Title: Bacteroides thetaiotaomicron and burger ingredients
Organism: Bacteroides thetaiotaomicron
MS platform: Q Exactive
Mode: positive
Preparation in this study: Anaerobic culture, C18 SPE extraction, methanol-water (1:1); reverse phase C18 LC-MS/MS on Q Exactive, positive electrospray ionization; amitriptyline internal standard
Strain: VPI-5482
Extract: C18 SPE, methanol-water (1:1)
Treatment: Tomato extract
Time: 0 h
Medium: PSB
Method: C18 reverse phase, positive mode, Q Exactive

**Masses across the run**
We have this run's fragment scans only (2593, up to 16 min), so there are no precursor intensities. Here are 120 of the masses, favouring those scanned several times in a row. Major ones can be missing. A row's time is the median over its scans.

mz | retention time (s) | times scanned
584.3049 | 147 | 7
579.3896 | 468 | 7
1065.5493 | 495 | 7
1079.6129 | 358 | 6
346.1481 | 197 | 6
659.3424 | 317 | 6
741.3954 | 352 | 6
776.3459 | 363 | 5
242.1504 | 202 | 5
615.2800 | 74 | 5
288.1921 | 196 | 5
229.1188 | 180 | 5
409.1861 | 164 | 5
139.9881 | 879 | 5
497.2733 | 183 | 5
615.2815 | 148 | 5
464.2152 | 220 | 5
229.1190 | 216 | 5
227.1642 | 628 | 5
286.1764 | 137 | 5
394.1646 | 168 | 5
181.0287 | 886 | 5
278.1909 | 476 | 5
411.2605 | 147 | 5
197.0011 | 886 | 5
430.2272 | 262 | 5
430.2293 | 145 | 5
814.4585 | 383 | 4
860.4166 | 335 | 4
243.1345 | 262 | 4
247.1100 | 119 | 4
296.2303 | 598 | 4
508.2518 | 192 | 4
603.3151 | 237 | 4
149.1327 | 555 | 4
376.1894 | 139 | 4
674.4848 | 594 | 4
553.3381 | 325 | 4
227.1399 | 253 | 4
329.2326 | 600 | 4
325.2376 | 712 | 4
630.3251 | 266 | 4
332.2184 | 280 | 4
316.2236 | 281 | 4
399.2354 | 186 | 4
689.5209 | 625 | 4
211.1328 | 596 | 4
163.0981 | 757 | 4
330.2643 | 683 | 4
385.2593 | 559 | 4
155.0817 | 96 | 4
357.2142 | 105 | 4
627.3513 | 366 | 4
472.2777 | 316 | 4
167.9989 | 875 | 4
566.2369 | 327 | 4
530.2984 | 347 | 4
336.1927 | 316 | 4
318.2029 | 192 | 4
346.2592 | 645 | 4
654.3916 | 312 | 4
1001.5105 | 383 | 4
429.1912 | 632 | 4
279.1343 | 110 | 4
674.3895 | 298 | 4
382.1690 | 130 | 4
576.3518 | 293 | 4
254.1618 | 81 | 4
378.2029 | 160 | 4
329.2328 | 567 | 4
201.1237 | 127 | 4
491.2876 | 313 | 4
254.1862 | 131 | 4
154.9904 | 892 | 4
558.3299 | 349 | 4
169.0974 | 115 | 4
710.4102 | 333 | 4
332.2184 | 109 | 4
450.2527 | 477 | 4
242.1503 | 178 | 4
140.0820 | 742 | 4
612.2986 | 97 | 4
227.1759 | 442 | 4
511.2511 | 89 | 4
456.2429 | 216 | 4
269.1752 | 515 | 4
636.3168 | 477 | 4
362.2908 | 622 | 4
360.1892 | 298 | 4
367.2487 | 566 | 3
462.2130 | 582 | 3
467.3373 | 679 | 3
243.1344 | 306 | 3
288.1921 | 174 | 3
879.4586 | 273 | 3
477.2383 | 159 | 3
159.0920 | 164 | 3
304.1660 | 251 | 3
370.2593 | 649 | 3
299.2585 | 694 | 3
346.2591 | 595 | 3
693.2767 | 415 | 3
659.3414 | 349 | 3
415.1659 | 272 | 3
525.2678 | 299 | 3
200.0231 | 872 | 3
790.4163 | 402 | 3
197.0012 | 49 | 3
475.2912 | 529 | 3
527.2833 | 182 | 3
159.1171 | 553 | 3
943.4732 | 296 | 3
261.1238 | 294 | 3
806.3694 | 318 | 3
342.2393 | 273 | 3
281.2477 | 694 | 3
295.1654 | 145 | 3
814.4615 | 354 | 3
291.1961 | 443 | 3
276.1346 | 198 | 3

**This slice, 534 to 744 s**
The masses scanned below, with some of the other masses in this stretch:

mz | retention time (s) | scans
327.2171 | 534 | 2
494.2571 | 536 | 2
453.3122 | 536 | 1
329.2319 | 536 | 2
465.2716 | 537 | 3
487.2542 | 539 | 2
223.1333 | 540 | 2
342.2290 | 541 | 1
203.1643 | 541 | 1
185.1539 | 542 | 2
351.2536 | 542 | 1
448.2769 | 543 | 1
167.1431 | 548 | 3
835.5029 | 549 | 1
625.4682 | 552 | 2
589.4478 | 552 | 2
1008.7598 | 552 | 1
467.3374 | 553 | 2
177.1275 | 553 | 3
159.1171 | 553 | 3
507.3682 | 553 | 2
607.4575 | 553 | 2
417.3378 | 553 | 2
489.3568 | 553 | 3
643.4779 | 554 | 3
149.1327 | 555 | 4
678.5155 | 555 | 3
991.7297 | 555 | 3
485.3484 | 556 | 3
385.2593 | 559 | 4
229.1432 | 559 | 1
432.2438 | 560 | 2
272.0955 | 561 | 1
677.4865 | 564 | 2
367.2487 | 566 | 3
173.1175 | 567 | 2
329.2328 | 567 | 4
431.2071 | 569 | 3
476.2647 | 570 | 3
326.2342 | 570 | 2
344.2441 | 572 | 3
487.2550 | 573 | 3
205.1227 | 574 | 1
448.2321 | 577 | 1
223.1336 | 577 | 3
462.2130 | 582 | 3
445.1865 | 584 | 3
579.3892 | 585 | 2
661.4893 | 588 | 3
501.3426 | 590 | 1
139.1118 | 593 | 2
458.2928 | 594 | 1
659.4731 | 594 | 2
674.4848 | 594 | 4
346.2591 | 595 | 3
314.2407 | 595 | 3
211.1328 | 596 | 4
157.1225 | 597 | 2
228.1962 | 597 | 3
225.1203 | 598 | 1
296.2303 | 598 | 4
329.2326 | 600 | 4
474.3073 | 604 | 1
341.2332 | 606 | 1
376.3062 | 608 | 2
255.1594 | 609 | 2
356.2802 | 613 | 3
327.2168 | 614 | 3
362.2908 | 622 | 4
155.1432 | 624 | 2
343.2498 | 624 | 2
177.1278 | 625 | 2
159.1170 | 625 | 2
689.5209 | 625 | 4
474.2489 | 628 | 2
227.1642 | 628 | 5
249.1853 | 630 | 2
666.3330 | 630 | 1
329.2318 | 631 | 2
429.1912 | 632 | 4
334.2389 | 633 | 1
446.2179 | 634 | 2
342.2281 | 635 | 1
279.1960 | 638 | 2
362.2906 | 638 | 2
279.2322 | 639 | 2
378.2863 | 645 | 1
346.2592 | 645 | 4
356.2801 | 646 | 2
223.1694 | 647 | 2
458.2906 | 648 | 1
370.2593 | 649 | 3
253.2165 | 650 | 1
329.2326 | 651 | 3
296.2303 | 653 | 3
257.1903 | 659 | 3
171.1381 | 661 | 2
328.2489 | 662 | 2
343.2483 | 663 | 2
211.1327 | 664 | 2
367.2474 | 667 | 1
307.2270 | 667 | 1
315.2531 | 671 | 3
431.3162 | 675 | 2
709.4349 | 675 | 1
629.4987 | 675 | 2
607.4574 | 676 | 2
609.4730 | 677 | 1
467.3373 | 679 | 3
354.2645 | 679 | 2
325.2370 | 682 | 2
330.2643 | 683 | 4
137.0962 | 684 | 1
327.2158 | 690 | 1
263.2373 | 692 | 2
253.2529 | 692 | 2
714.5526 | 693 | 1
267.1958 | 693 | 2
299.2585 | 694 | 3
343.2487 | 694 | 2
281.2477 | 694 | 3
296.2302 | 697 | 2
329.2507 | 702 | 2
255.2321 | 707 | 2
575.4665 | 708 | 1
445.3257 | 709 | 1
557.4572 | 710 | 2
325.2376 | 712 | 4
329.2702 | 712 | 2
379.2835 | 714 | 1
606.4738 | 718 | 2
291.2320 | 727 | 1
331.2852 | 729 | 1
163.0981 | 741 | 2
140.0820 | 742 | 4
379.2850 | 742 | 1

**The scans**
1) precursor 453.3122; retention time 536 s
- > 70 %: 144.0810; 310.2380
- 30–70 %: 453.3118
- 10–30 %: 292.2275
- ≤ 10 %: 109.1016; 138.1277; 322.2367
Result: C28H41N2O3+; most likely C28H40N2O3 as [M+H]+. No structure assigned. Estimated probability 0.97. Class: Indoles and derivatives.
Annotated peaks:
453.3118 = C28H41N2O3+ precursor
310.2380 = C18H32NO3+
292.2275 = C18H30NO2+
144.0810 = C10H10N+

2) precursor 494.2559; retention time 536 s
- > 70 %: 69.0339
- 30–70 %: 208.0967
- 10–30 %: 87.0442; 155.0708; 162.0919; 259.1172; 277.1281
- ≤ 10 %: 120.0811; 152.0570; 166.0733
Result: By mass alone: 155.0708 C8H11O3+, 120.0811 C8H10N+, 87.0442 C4H7O2+, 69.0339 C4H5O+. Formula: undetermined. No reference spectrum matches.

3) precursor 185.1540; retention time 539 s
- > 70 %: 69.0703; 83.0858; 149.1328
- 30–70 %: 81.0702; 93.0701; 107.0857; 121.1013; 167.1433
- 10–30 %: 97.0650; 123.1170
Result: Precursor loses H2O to 167.1433, 2 H2O to 149.1328. By mass alone: 167.1433 C11H19O+, 123.1170 C9H15+, 97.0650 C6H9O+, 83.0858 C6H11+, 81.0702 C6H9+, 69.0703 C5H9+. Formula: undetermined. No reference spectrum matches.

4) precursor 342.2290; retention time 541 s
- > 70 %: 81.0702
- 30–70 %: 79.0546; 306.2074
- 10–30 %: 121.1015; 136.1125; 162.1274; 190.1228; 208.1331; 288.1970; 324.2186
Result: Tentative composition C18H32NO5+. Estimated probability 0.74.
Annotated peaks:
324.2186 = C18H30NO4+
306.2074 = C18H28NO3+
288.1970 = C18H26NO2+
208.1331 = C12H18NO2+
162.1274 = C11H16N+
136.1125 = C9H14N+
121.1015 = C9H13+
81.0702 = C6H9+
79.0546 = C6H7+

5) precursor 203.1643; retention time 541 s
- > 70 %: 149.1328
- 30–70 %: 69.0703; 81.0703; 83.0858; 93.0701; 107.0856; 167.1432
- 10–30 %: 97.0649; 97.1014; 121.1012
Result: Precursor loses 2 H2O to 167.1432, 3 H2O to 149.1328. By mass alone: 97.1014 C7H13+, 83.0858 C6H11+, 69.0703 C5H9+. Formula: undetermined. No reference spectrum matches.

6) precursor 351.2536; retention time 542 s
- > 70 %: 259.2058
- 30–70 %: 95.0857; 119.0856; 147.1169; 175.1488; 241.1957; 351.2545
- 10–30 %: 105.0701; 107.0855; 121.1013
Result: By mass alone: 147.1169 C11H15+, 121.1013 C9H13+, 119.0856 C9H11+, 107.0855 C8H11+, 105.0701 C8H9+, 95.0857 C7H11+. Formula: undetermined. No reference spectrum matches.

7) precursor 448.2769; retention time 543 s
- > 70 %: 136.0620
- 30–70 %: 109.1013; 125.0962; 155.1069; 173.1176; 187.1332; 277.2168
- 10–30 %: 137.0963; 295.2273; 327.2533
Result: Tentative composition C18H42NO11+. The call may need more than this one scan. Estimated probability 0.55.
Annotated peaks:
187.1332 = C10H19O3+
173.1176 = C9H17O3+
155.1069 = C9H15O2+
137.0963 = C9H13O+
125.0962 = C8H13O+
109.1013 = C8H13+

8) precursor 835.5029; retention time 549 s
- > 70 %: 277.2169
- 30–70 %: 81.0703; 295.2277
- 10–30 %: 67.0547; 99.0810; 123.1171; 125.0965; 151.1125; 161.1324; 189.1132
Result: By mass alone: 161.1324 C12H17+, 151.1125 C10H15O+, 125.0965 C8H13O+, 123.1171 C9H15+, 99.0810 C6H11O+, 81.0703 C6H9+, 67.0547 C5H7+. Formula: undetermined. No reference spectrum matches.

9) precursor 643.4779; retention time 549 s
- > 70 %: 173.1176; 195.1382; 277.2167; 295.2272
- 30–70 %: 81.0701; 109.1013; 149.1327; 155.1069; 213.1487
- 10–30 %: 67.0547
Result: Tentative composition C36H67O9+. Another ion of the same compound would help confirm this. Estimated probability 0.77.
Annotated peaks:
295.2272 = C18H31O3+
277.2167 = C18H29O2+
213.1487 = C12H21O3+
195.1382 = C12H19O2+
173.1176 = C9H17O3+
155.1069 = C9H15O2+
149.1327 = C11H17+
109.1013 = C8H13+
81.0701 = C6H9+
67.0547 = C5H7+

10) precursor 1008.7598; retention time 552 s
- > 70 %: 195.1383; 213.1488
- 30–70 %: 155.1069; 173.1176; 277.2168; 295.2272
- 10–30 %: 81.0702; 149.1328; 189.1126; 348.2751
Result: By mass alone: 173.1176 C9H17O3+, 155.1069 C9H15O2+, 149.1328 C11H17+, 81.0702 C6H9+. Formula: undetermined. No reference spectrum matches.

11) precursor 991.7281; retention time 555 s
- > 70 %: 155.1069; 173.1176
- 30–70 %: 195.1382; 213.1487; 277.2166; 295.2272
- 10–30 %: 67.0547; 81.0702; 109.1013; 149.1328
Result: By mass alone: 173.1176 C9H17O3+, 155.1069 C9H15O2+, 149.1328 C11H17+, 109.1013 C8H13+, 81.0702 C6H9+, 67.0547 C5H7+. Formula: undetermined. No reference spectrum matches.

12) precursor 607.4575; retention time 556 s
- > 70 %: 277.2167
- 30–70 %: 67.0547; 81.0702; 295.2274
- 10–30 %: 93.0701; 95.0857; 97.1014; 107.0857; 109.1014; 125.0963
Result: Tentative composition C36H63O7+. Another ion of the same compound would help confirm this. Estimated probability 0.89.
Annotated peaks:
295.2274 = C18H31O3+
277.2167 = C18H29O2+
125.0963 = C8H13O+
109.1014 = C8H13+
107.0857 = C8H11+
97.1014 = C7H13+
95.0857 = C7H11+
93.0701 = C7H9+
81.0702 = C6H9+
67.0547 = C5H7+

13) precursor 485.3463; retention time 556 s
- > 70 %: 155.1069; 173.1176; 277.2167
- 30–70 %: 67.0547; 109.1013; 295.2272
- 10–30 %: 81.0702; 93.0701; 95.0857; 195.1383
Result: By mass alone: 173.1176 C9H17O3+, 155.1069 C9H15O2+, 109.1013 C8H13+, 95.0857 C7H11+, 93.0701 C7H9+, 81.0702 C6H9+, 67.0547 C5H7+. Tentative formulas, best first: C27H49O7+ 0.42. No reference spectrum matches.

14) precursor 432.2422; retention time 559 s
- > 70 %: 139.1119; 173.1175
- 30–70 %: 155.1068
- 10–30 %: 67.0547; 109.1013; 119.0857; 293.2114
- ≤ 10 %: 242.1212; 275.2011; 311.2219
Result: Tentative composition C21H38NO6S+. Another ion of the same compound would help confirm this. Estimated probability 0.63.
Annotated peaks:
311.2219 = C18H31O4+
293.2114 = C18H29O3+
275.2011 = C18H27O2+
242.1212 = C12H20NO2S+
173.1175 = C9H17O3+
155.1068 = C9H15O2+
139.1119 = C9H15O+
119.0857 = C9H11+
109.1013 = C8H13+
67.0547 = C5H7+

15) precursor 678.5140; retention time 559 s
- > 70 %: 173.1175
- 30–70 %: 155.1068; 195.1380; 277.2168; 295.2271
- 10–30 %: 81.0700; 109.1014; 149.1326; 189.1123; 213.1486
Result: Tentative composition C36H72NO10+. Estimated probability 0.66.
Annotated peaks:
295.2271 = C18H31O3+
277.2168 = C18H29O2+
213.1486 = C12H21O3+
195.1380 = C12H19O2+
189.1123 = C9H17O4+
173.1175 = C9H17O3+
155.1068 = C9H15O2+
149.1326 = C11H17+
109.1014 = C8H13+
81.0700 = C6H9+

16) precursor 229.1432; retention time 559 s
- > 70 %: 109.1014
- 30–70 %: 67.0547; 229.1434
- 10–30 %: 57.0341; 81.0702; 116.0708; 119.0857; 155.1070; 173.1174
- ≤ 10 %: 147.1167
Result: Ion formula C12H21O4+; adduct and structure open. A better scan would help confirm this. Estimated probability 0.93.
Annotated peaks:
229.1434 = C12H21O4+ precursor
173.1174 = C9H17O3+
155.1070 = C9H15O2+
147.1167 = C11H15+
119.0857 = C9H11+
109.1014 = C8H13+
81.0702 = C6H9+
67.0547 = C5H7+
57.0341 = C3H5O+

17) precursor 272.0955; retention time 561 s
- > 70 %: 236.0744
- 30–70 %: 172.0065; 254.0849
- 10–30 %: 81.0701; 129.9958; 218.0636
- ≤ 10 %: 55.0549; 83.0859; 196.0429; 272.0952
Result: C12H18NO4S+; most likely C12H17NO4S as [M+H]+. No structure assigned. Estimated probability 0.92.
Annotated peaks:
272.0952 = C12H18NO4S+ precursor
254.0849 = C12H16NO3S+
236.0744 = C12H14NO2S+
218.0636 = C12H12NOS+
196.0429 = C9H10NO2S+
172.0065 = C6H6NO3S+
129.9958 = C4H4NO2S+
83.0859 = C6H11+
81.0701 = C6H9+
55.0549 = C4H7+

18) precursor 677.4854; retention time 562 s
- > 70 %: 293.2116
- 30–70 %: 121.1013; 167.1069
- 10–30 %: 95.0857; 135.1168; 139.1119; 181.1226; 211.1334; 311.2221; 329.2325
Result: Tentative formulas, best first: C36H69O11+ 0.57. The first would be C36H68O11 as [M+H]+. Assuming C36H69O11+: assigned ions: 329.2325 C18H33O5+, 311.2221 C18H31O4+, 293.2116 C18H29O3+, 211.1334 C12H19O3+, 181.1226 C11H17O2+, 167.1069 C10H15O2+, 139.1119 C9H15O+, 135.1168 C10H15+, 121.1013 C9H13+, 95.0857 C7H11+. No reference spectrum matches.

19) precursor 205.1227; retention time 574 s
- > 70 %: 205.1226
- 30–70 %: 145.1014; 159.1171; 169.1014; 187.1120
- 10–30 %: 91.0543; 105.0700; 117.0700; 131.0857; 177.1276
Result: Ion formula C13H17O2+; adduct and structure open. Estimated probability 1.00.
Annotated peaks:
205.1226 = C13H17O2+ precursor
187.1120 = C13H15O+
177.1276 = C12H17O+
169.1014 = C13H13+
159.1171 = C12H15+
145.1014 = C11H13+
131.0857 = C10H11+
117.0700 = C9H9+
105.0700 = C8H9+
91.0543 = C7H7+

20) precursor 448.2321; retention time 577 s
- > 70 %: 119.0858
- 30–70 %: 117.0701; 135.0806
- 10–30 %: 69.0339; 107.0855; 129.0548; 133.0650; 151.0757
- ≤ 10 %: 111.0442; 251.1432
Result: C24H34NO7+; most likely C24H30O7 as [M+NH4]+. No structure assigned. Estimated probability 0.75.
Annotated peaks:
251.1432 = C18H19O+
151.0757 = C9H11O2+
135.0806 = C9H11O+
133.0650 = C9H9O+
129.0548 = C6H9O3+
119.0858 = C9H11+
117.0701 = C9H9+
111.0442 = C6H7O2+
107.0855 = C8H11+
69.0339 = C4H5O+

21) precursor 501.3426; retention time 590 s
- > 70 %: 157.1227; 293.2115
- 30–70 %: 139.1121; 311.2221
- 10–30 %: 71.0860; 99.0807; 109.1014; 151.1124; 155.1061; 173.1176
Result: Tentative formulas, best first: C27H49O8+ 0.85. The first would be C27H48O8 as [M+H]+. Assuming C27H49O8+: fragment formulas: 311.2221 C18H31O4+, 293.2115 C18H29O3+, 173.1176 C9H17O3+, 157.1227 C9H17O2+, 155.1061 C9H15O2+, 151.1124 C10H15O+, 139.1121 C9H15O+, 109.1014 C8H13+, 99.0807 C6H11O+, 71.0860 C5H11+. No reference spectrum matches.

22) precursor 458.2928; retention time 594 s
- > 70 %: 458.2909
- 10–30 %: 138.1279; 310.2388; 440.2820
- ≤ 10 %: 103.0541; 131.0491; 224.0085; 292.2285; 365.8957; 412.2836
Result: Ion formula C27H40NO5+; adduct and structure open. Estimated probability 0.99.
Annotated peaks:
458.2909 = C27H40NO5+ precursor
412.2836 = C26H38NO3+
310.2388 = C18H32NO3+
292.2285 = C18H30NO2+
138.1279 = C9H16N+
131.0491 = C9H7O+
103.0541 = C8H7+

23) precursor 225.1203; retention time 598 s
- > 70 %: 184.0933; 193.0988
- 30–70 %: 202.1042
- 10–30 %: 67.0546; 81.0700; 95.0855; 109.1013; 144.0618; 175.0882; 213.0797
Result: By mass alone: 95.0855 C7H11+, 81.0700 C6H9+, 67.0546 C5H7+. Formula: undetermined. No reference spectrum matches.

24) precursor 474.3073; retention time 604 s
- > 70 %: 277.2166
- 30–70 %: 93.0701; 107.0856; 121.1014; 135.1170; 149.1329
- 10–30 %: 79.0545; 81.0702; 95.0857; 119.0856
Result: C24H44NO8+; most likely C24H40O8 as [M+NH4]+. No structure assigned. Estimated probability 0.96.
Annotated peaks:
277.2166 = C18H29O2+
149.1329 = C11H17+
135.1170 = C10H15+
121.1014 = C9H13+
119.0856 = C9H11+
107.0856 = C8H11+
95.0857 = C7H11+
93.0701 = C7H9+
81.0702 = C6H9+
79.0545 = C6H7+

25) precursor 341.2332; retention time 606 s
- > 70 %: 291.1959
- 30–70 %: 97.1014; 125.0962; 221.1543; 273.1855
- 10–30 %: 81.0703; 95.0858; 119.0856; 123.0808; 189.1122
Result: Tentative composition C19H33O5+. Estimated probability 0.50.
Annotated peaks:
291.1959 = C18H27O3+
273.1855 = C18H25O2+
221.1543 = C14H21O2+
189.1122 = C9H17O4+
125.0962 = C8H13O+
123.0808 = C8H11O+
119.0856 = C9H11+
97.1014 = C7H13+
95.0858 = C7H11+
81.0703 = C6H9+

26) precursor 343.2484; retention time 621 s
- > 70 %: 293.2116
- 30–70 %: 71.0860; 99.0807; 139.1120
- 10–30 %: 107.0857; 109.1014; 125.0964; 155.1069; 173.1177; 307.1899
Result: C19H35O5+; most likely C19H34O5 as [M+H]+. No structure assigned. Estimated probability 0.94. Class: Fatty Acyls.
Annotated peaks:
293.2116 = C18H29O3+
173.1177 = C9H17O3+
155.1069 = C9H15O2+
139.1120 = C9H15O+
125.0964 = C8H13O+
109.1014 = C8H13+
107.0857 = C8H11+
99.0807 = C6H11O+
71.0860 = C5H11+

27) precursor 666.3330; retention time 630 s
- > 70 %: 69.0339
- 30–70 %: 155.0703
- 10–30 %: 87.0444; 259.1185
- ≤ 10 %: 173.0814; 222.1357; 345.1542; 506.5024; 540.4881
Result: C30H52NO15+; most likely C30H48O15 as [M+NH4]+. No structure assigned. Estimated probability 0.94. Class: Carboxylic acids and derivatives.
Annotated peaks:
345.1542 = C16H25O8+
259.1185 = C12H19O6+
173.0814 = C8H13O4+
155.0703 = C8H11O3+
87.0444 = C4H7O2+
69.0339 = C4H5O+
Ranked candidates for C30H48O15 [M+NH4]+:
CCOC(=O)CC(C)OC(=O)CC(C)OC(=O)CC(C)OC(=O)CC(C)OC(=O)CC(C)OC(=O)CC(C)OC(=O)CC(C)O (in silico): 17%
none of these: 83%

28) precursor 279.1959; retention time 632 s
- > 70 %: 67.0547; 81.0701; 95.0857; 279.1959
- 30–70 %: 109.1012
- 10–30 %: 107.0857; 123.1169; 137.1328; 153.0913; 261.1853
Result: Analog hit: FA 17:2;O | [M+H-H2O]+ | delta +13.9793 | +O -H2. That gives C17H27O3+. Suggests CH2 oxidized to a carbonyl. The link is tentative.
Annotated peaks:
279.1959 = C17H27O3+ precursor
137.1328 = C10H17+
123.1169 = C9H15+
109.1012 = C8H13+
107.0857 = C8H11+
95.0857 = C7H11+
81.0701 = C6H9+
67.0547 = C5H7+

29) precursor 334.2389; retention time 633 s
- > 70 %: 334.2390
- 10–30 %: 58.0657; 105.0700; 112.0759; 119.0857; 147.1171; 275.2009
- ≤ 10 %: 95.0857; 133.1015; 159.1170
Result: Tentative composition C20H32NO3+. Estimated probability 0.80.
Annotated peaks:
334.2390 = C20H32NO3+ precursor
275.2009 = C18H27O2+
159.1170 = C12H15+
147.1171 = C11H15+
133.1015 = C10H13+
119.0857 = C9H11+
112.0759 = C6H10NO+
105.0700 = C8H9+
95.0857 = C7H11+
58.0657 = C3H8N+

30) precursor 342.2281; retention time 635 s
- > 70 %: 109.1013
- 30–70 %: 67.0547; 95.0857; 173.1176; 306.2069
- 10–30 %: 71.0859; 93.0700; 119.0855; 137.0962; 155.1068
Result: C18H32NO5+; most likely C18H31NO5 as [M+H]+. No structure assigned. Estimated probability 0.89. Class: Fatty Acyls.
Annotated peaks:
306.2069 = C18H28NO3+
173.1176 = C9H17O3+
155.1068 = C9H15O2+
137.0962 = C9H13O+
119.0855 = C9H11+
109.1013 = C8H13+
95.0857 = C7H11+
93.0700 = C7H9+
71.0859 = C5H11+
67.0547 = C5H7+

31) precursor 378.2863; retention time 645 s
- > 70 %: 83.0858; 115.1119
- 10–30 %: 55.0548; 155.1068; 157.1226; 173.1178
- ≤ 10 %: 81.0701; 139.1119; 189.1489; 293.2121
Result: C19H40NO6+; most likely C19H36O6 as [M+NH4]+. No structure assigned. Estimated probability 0.99.
Annotated peaks:
293.2121 = C18H29O3+
189.1489 = C10H21O3+
173.1178 = C9H17O3+
157.1226 = C9H17O2+
155.1068 = C9H15O2+
139.1119 = C9H15O+
115.1119 = C7H15O+
83.0858 = C6H11+
81.0701 = C6H9+
55.0548 = C4H7+

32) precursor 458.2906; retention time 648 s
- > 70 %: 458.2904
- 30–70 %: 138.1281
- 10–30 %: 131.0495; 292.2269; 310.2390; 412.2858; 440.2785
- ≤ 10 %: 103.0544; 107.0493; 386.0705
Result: Ion formula C27H40NO5+; adduct and structure open. Estimated probability 0.99.
Annotated peaks:
458.2904 = C27H40NO5+ precursor
440.2785 = C27H38NO4+
412.2858 = C26H38NO3+
310.2390 = C18H32NO3+
292.2269 = C18H30NO2+
138.1281 = C9H16N+
131.0495 = C9H7O+
107.0493 = C7H7O+
103.0544 = C8H7+

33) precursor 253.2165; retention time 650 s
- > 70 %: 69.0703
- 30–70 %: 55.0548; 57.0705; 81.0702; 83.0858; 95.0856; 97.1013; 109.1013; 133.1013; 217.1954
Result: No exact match. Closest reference: FA 14:1 ([M+H]+ 227.2006), shifted by +26.0157 (+C2H2). Formula C16H28O2, [M+H]+. Likely change: C2H2 more (two carbons and a double bond). Treat the relationship as a lead only.
Annotated peaks:
217.1954 = C16H25+
133.1013 = C10H13+
109.1013 = C8H13+
97.1013 = C7H13+
95.0856 = C7H11+
83.0858 = C6H11+
81.0702 = C6H9+
69.0703 = C5H9+
57.0705 = C4H9+
55.0548 = C4H7+

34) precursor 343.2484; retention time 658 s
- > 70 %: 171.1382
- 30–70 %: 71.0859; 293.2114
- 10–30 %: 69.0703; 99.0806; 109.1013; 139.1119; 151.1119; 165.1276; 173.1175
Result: A weak lead: FA 18:2;O3 methyl ester, C19H34O5, [M+H]+. Estimated probability 0.59.
Annotated peaks:
293.2114 = C18H29O3+
173.1175 = C9H17O3+
171.1382 = C10H19O2+
165.1276 = C11H17O+
151.1119 = C10H15O+
139.1119 = C9H15O+
109.1013 = C8H13+
99.0806 = C6H11O+
71.0859 = C5H11+
69.0703 = C5H9+

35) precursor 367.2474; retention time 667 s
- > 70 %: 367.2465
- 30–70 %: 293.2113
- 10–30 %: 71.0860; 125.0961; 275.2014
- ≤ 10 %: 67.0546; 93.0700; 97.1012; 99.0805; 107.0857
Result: Ion formula C21H35O5+; adduct and structure open. Estimated probability 0.96.
Annotated peaks:
367.2465 = C21H35O5+ precursor
293.2113 = C18H29O3+
275.2014 = C18H27O2+
125.0961 = C8H13O+
107.0857 = C8H11+
99.0805 = C6H11O+
97.1012 = C7H13+
93.0700 = C7H9+
71.0860 = C5H11+
67.0546 = C5H7+

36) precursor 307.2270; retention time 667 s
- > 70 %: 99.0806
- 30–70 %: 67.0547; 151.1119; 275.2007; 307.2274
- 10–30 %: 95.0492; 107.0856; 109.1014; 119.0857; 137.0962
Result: Appears at about the same time as scan 34, and the two masses fit one molecule, C19H34O5, as [M+H]+ there and [M+H-2H2O]+ here. The ion is then C19H31O3+.
Annotated peaks:
307.2274 = C19H31O3+ precursor
151.1119 = C10H15O+
137.0962 = C9H13O+
119.0857 = C9H11+
109.1014 = C8H13+
107.0856 = C8H11+
99.0806 = C6H11O+
95.0492 = C6H7O+
67.0547 = C5H7+

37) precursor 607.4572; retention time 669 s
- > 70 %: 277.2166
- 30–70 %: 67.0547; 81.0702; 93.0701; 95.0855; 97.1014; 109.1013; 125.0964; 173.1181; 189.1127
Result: Tentative composition C36H63O7+. Another ion of the same compound would help confirm this. Estimated probability 0.55.
Annotated peaks:
277.2166 = C18H29O2+
189.1127 = C9H17O4+
173.1181 = C9H17O3+
125.0964 = C8H13O+
109.1013 = C8H13+
97.1014 = C7H13+
95.0855 = C7H11+
93.0701 = C7H9+
81.0702 = C6H9+
67.0547 = C5H7+

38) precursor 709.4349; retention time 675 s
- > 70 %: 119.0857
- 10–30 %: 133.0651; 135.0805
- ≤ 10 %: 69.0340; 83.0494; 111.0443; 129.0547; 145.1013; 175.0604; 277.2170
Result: By mass alone: 145.1013 C11H13+, 135.0805 C9H11O+, 129.0547 C6H9O3+, 119.0857 C9H11+, 111.0443 C6H7O2+, 83.0494 C5H7O+, 69.0340 C4H5O+. Formula: undetermined. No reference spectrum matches.

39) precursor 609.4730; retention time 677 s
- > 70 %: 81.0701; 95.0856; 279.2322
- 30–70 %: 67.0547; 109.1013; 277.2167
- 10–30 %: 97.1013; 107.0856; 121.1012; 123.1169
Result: Ion formula C36H65O7+; adduct and structure open. Another ion of the same compound would help confirm this. Estimated probability 0.92.
Annotated peaks:
279.2322 = C18H31O2+
277.2167 = C18H29O2+
123.1169 = C9H15+
121.1012 = C9H13+
109.1013 = C8H13+
107.0856 = C8H11+
97.1013 = C7H13+
95.0856 = C7H11+
81.0701 = C6H9+
67.0547 = C5H7+

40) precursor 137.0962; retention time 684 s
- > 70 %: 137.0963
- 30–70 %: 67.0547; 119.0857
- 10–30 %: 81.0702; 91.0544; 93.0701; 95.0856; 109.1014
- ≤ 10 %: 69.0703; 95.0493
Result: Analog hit: 10-Hydroxydecanoic acid | O=C(O)CCCCCCCCCO | [M+H-2H2O]+ | delta -16.0313 | -CH4. That gives C9H13O+. Treat the relationship as a lead only.
Annotated peaks:
137.0963 = C9H13O+ precursor
119.0857 = C9H11+
109.1014 = C8H13+
95.0856 = C7H11+
95.0493 = C6H7O+
93.0701 = C7H9+
91.0544 = C7H7+
81.0702 = C6H9+
69.0703 = C5H9+
67.0547 = C5H7+

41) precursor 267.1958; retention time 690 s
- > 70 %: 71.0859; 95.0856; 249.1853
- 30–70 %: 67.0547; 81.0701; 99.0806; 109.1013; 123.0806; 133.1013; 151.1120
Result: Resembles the [M+H]+ spectrum of FA 18:3;O (m/z 295.2268); the precursor differs by -C2H4. That gives C16H26O3 ([M+H]+). Most simply C2H4 fewer (chain two carbons shorter), position undetermined. The formula is firmer than the structure.
Annotated peaks:
249.1853 = C16H25O2+
151.1120 = C10H15O+
133.1013 = C10H13+
123.0806 = C8H11O+
109.1013 = C8H13+
99.0806 = C6H11O+
95.0856 = C7H11+
81.0701 = C6H9+
71.0859 = C5H11+
67.0547 = C5H7+

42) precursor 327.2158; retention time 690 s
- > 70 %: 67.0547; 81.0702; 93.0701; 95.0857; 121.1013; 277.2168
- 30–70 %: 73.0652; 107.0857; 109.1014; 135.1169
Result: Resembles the [M+H]+ spectrum of FA 18:3;O (m/z 295.2268); the precursor differs by +O2. Likely C18H30O5, observed as [M+H]+. The formula is firmer than the structure.
Annotated peaks:
135.1169 = C10H15+
121.1013 = C9H13+
109.1014 = C8H13+
107.0857 = C8H11+
95.0857 = C7H11+
93.0701 = C7H9+
81.0702 = C6H9+
67.0547 = C5H7+

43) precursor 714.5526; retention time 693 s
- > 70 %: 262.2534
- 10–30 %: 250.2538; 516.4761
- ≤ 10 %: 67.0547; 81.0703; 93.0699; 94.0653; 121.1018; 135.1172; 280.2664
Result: A weak lead: HexCer 34:2;O3, C40H75NO9, [M+H]+. Estimated probability 0.61.
Annotated peaks:
262.2534 = C18H32N+
250.2538 = C17H32N+
93.0699 = C7H9+
81.0703 = C6H9+
67.0547 = C5H7+

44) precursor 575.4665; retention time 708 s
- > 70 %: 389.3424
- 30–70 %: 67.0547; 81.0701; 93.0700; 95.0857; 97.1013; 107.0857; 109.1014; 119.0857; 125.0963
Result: Tentative composition C36H63O5+. The call may need more than this one scan. Estimated probability 0.65.
Annotated peaks:
389.3424 = C26H45O2+
125.0963 = C8H13O+
119.0857 = C9H11+
109.1014 = C8H13+
107.0857 = C8H11+
97.1013 = C7H13+
95.0857 = C7H11+
93.0700 = C7H9+
81.0701 = C6H9+
67.0547 = C5H7+

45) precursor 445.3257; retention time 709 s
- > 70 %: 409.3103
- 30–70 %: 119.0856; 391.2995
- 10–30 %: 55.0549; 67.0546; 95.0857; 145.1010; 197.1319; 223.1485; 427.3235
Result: By mass alone: 145.1010 C11H13+, 119.0856 C9H11+, 95.0857 C7H11+, 67.0546 C5H7+, 55.0549 C4H7+. Formula: undetermined. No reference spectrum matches.

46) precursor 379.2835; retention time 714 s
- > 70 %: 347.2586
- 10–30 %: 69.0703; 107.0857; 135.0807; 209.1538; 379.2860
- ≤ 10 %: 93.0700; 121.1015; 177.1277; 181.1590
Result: C23H39O4+; most likely C23H38O4 as [M+H]+. No structure assigned. Estimated probability 0.82.
Annotated peaks:
379.2860 = C23H39O4+ precursor
347.2586 = C22H35O3+
209.1538 = C13H21O2+
181.1590 = C12H21O+
177.1277 = C12H17O+
135.0807 = C9H11O+
121.1015 = C9H13+
107.0857 = C8H11+
93.0700 = C7H9+
69.0703 = C5H9+

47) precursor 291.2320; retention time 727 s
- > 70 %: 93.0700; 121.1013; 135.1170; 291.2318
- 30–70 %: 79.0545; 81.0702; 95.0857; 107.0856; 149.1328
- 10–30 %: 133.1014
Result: Ion formula C19H31O2+; adduct and structure open. Estimated probability 1.00. Class: Fatty Acyls.
Annotated peaks:
291.2318 = C19H31O2+ precursor
149.1328 = C11H17+
135.1170 = C10H15+
133.1014 = C10H13+
121.1013 = C9H13+
107.0856 = C8H11+
95.0857 = C7H11+
93.0700 = C7H9+
81.0702 = C6H9+
79.0545 = C6H7+

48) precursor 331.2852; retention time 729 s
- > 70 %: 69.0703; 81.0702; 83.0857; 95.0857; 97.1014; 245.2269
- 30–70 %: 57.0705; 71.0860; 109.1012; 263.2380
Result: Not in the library, but it fragments like Neodihydroprotolichesterinic acid (CC1C(=O)OC(CCCCCCCCCC(C)(C)C)C1C(=O)O) offset by +4.0313 = +H4. Likely C19H38O4, observed as [M+H]+. The link is tentative.
Annotated peaks:
263.2380 = C18H31O+
245.2269 = C18H29+
109.1012 = C8H13+
97.1014 = C7H13+
95.0857 = C7H11+
83.0857 = C6H11+
81.0702 = C6H9+
71.0860 = C5H11+
69.0703 = C5H9+
57.0705 = C4H9+

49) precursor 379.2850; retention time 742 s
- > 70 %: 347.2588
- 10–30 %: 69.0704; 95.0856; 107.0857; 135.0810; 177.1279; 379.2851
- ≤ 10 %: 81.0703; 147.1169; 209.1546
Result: Ion formula C23H39O4+; adduct and structure open. Estimated probability 0.99.
Annotated peaks:
379.2851 = C23H39O4+ precursor
347.2588 = C22H35O3+
209.1546 = C13H21O2+
177.1279 = C12H17O+
147.1169 = C11H15+
135.0810 = C9H11O+
107.0857 = C8H11+
95.0856 = C7H11+
81.0703 = C6H9+
69.0704 = C5H9+

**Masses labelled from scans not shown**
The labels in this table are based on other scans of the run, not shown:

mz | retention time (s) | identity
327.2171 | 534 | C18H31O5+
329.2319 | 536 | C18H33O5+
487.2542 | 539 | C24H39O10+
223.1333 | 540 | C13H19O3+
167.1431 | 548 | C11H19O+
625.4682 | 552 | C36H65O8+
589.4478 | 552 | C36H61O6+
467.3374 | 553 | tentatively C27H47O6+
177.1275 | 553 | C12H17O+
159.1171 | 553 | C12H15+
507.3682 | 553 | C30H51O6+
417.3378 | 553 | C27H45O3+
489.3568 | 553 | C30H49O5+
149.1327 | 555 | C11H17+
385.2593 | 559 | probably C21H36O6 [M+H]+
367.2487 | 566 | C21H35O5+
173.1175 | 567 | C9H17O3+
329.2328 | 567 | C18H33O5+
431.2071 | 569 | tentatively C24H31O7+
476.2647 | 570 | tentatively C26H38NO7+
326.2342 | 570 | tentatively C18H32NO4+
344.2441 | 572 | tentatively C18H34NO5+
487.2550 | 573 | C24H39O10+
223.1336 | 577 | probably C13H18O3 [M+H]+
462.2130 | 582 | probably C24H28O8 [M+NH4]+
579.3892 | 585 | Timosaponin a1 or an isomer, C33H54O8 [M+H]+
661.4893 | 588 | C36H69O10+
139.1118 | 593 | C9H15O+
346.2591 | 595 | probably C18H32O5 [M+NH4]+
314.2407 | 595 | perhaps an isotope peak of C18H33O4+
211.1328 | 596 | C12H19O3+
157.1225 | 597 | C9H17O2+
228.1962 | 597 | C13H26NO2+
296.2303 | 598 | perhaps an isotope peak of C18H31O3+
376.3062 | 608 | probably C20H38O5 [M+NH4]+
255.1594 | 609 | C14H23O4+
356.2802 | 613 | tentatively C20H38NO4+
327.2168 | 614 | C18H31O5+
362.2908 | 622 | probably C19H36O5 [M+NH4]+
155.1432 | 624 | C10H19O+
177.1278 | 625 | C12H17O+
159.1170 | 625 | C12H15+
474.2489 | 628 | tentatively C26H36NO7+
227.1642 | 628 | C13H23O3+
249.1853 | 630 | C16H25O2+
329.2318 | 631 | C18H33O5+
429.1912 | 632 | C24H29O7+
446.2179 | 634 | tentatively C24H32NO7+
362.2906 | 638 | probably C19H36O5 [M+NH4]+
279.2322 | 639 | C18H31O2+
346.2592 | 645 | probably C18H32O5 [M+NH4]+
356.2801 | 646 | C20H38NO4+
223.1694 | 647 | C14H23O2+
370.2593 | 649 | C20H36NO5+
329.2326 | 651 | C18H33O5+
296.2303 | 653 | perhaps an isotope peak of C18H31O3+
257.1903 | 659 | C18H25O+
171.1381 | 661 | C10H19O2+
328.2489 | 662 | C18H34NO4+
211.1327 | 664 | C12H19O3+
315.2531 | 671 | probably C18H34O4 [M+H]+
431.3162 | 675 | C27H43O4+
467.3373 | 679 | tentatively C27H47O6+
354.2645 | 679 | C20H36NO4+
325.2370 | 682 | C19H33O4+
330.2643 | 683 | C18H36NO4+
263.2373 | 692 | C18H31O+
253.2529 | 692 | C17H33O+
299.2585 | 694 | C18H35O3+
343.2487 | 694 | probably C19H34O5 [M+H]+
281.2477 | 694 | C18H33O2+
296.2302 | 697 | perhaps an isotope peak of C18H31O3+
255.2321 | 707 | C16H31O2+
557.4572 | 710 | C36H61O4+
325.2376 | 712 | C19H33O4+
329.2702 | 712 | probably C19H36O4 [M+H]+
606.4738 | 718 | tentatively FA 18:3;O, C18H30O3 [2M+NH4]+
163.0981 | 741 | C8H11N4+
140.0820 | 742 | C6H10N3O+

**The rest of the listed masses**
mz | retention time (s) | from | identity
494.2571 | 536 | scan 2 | unlabelled
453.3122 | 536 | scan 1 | probably C28H40N2O3 [M+H]+
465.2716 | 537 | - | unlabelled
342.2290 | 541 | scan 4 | tentatively C18H32NO5+
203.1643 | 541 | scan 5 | unlabelled
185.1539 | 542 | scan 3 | unlabelled
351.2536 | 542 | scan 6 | unlabelled
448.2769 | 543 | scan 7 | tentatively C18H42NO11+
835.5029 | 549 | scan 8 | unlabelled
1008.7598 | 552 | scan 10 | unlabelled
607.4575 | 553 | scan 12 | tentatively C36H63O7+
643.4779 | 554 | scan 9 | tentatively C36H67O9+
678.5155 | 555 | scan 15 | tentatively C36H72NO10+
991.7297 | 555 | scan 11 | unlabelled
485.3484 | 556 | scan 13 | unlabelled
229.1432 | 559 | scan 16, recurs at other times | probably C12H21O4+ (perhaps background, or a peak's tail)
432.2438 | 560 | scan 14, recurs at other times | tentatively C21H38NO6S+ (perhaps background, or a peak's tail)
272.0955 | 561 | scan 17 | probably C12H17NO4S [M+H]+
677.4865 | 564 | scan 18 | unlabelled
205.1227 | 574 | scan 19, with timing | probably [M+H-H2O]+ of the molecule that gives 223.1336 (C13H18O3)
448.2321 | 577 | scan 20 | probably C24H30O7 [M+NH4]+
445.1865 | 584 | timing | probably [M+H]+ of the molecule that gives 462.2130 (C24H28O8)
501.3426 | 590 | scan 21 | unlabelled
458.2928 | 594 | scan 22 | C27H40NO5+
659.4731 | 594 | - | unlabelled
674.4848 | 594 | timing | probably [2M+NH4]+ of the molecule that gives 346.2591 (C18H32O5)
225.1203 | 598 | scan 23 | unlabelled
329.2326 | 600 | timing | probably [M+H]+ of the molecule that gives 346.2591 (C18H32O5)
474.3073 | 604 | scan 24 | probably C24H40O8 [M+NH4]+
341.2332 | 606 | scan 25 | tentatively C19H33O5+
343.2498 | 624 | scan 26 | probably C19H34O5 [M+H]+
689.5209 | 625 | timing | probably [2M+H]+ of the molecule that gives 362.2908 (C19H36O5)
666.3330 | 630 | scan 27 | probably C30H48O15 [M+NH4]+
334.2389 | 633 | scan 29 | tentatively C20H32NO3+
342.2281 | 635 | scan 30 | probably C18H31NO5 [M+H]+
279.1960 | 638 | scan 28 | C17H27O3+
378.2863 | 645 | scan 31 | probably C19H36O6 [M+NH4]+
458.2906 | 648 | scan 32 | C27H40NO5+
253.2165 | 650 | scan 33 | probably C16H28O2 [M+H]+
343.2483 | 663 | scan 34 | tentatively FA 18:2;O3 methyl ester, C19H34O5 [M+H]+
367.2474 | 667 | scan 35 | C21H35O5+
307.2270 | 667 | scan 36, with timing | probably [M+H-2H2O]+ of the molecule that gives 343.2483 (tentatively FA 18:2;O3 methyl ester)
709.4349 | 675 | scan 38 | unlabelled
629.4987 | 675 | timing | probably [2M+H]+ of the molecule that gives 315.2531 (C18H34O4)
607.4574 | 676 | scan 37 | tentatively C36H63O7+
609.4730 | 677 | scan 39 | probably C36H65O7+
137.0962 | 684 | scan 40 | C9H13O+
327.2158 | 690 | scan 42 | probably C18H30O5 [M+H]+
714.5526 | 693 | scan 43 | tentatively HexCer 34:2;O3, C40H75NO9 [M+H]+
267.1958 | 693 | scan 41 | probably C16H26O3 [M+H]+
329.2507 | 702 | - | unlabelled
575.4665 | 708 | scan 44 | tentatively C36H63O5+
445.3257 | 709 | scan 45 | unlabelled
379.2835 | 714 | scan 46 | probably C23H38O4 [M+H]+
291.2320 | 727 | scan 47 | C19H31O2+
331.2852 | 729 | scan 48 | probably C19H38O4 [M+H]+
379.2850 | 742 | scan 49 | C23H39O4+

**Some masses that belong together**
- At 577 s, 2 masses probably come from one molecule, C13H18O3: 223.1336 [M+H]+ and 205.1227 [M+H-H2O]+.
- At 582 s, 2 masses probably come from one molecule, C24H28O8: 462.2130 [M+NH4]+ and 445.1865 [M+H]+.
- At 595 s, 3 masses probably come from one molecule, C18H32O5: 346.2591 [M+NH4]+, 329.2326 [M+H]+ and 674.4848 [2M+NH4]+.
- At 622 s, 2 masses probably come from one molecule, C19H36O5: 362.2908 [M+NH4]+ and 689.5209 [2M+H]+.
- At 663 s, 2 masses probably come from one molecule, tentatively FA 18:2;O3 methyl ester (C19H34O5): 343.2483 [M+H]+ and 307.2270 [M+H-2H2O]+.
- At 671 s, 2 masses probably come from one molecule, C18H34O4: 315.2531 [M+H]+ and 629.4987 [2M+H]+.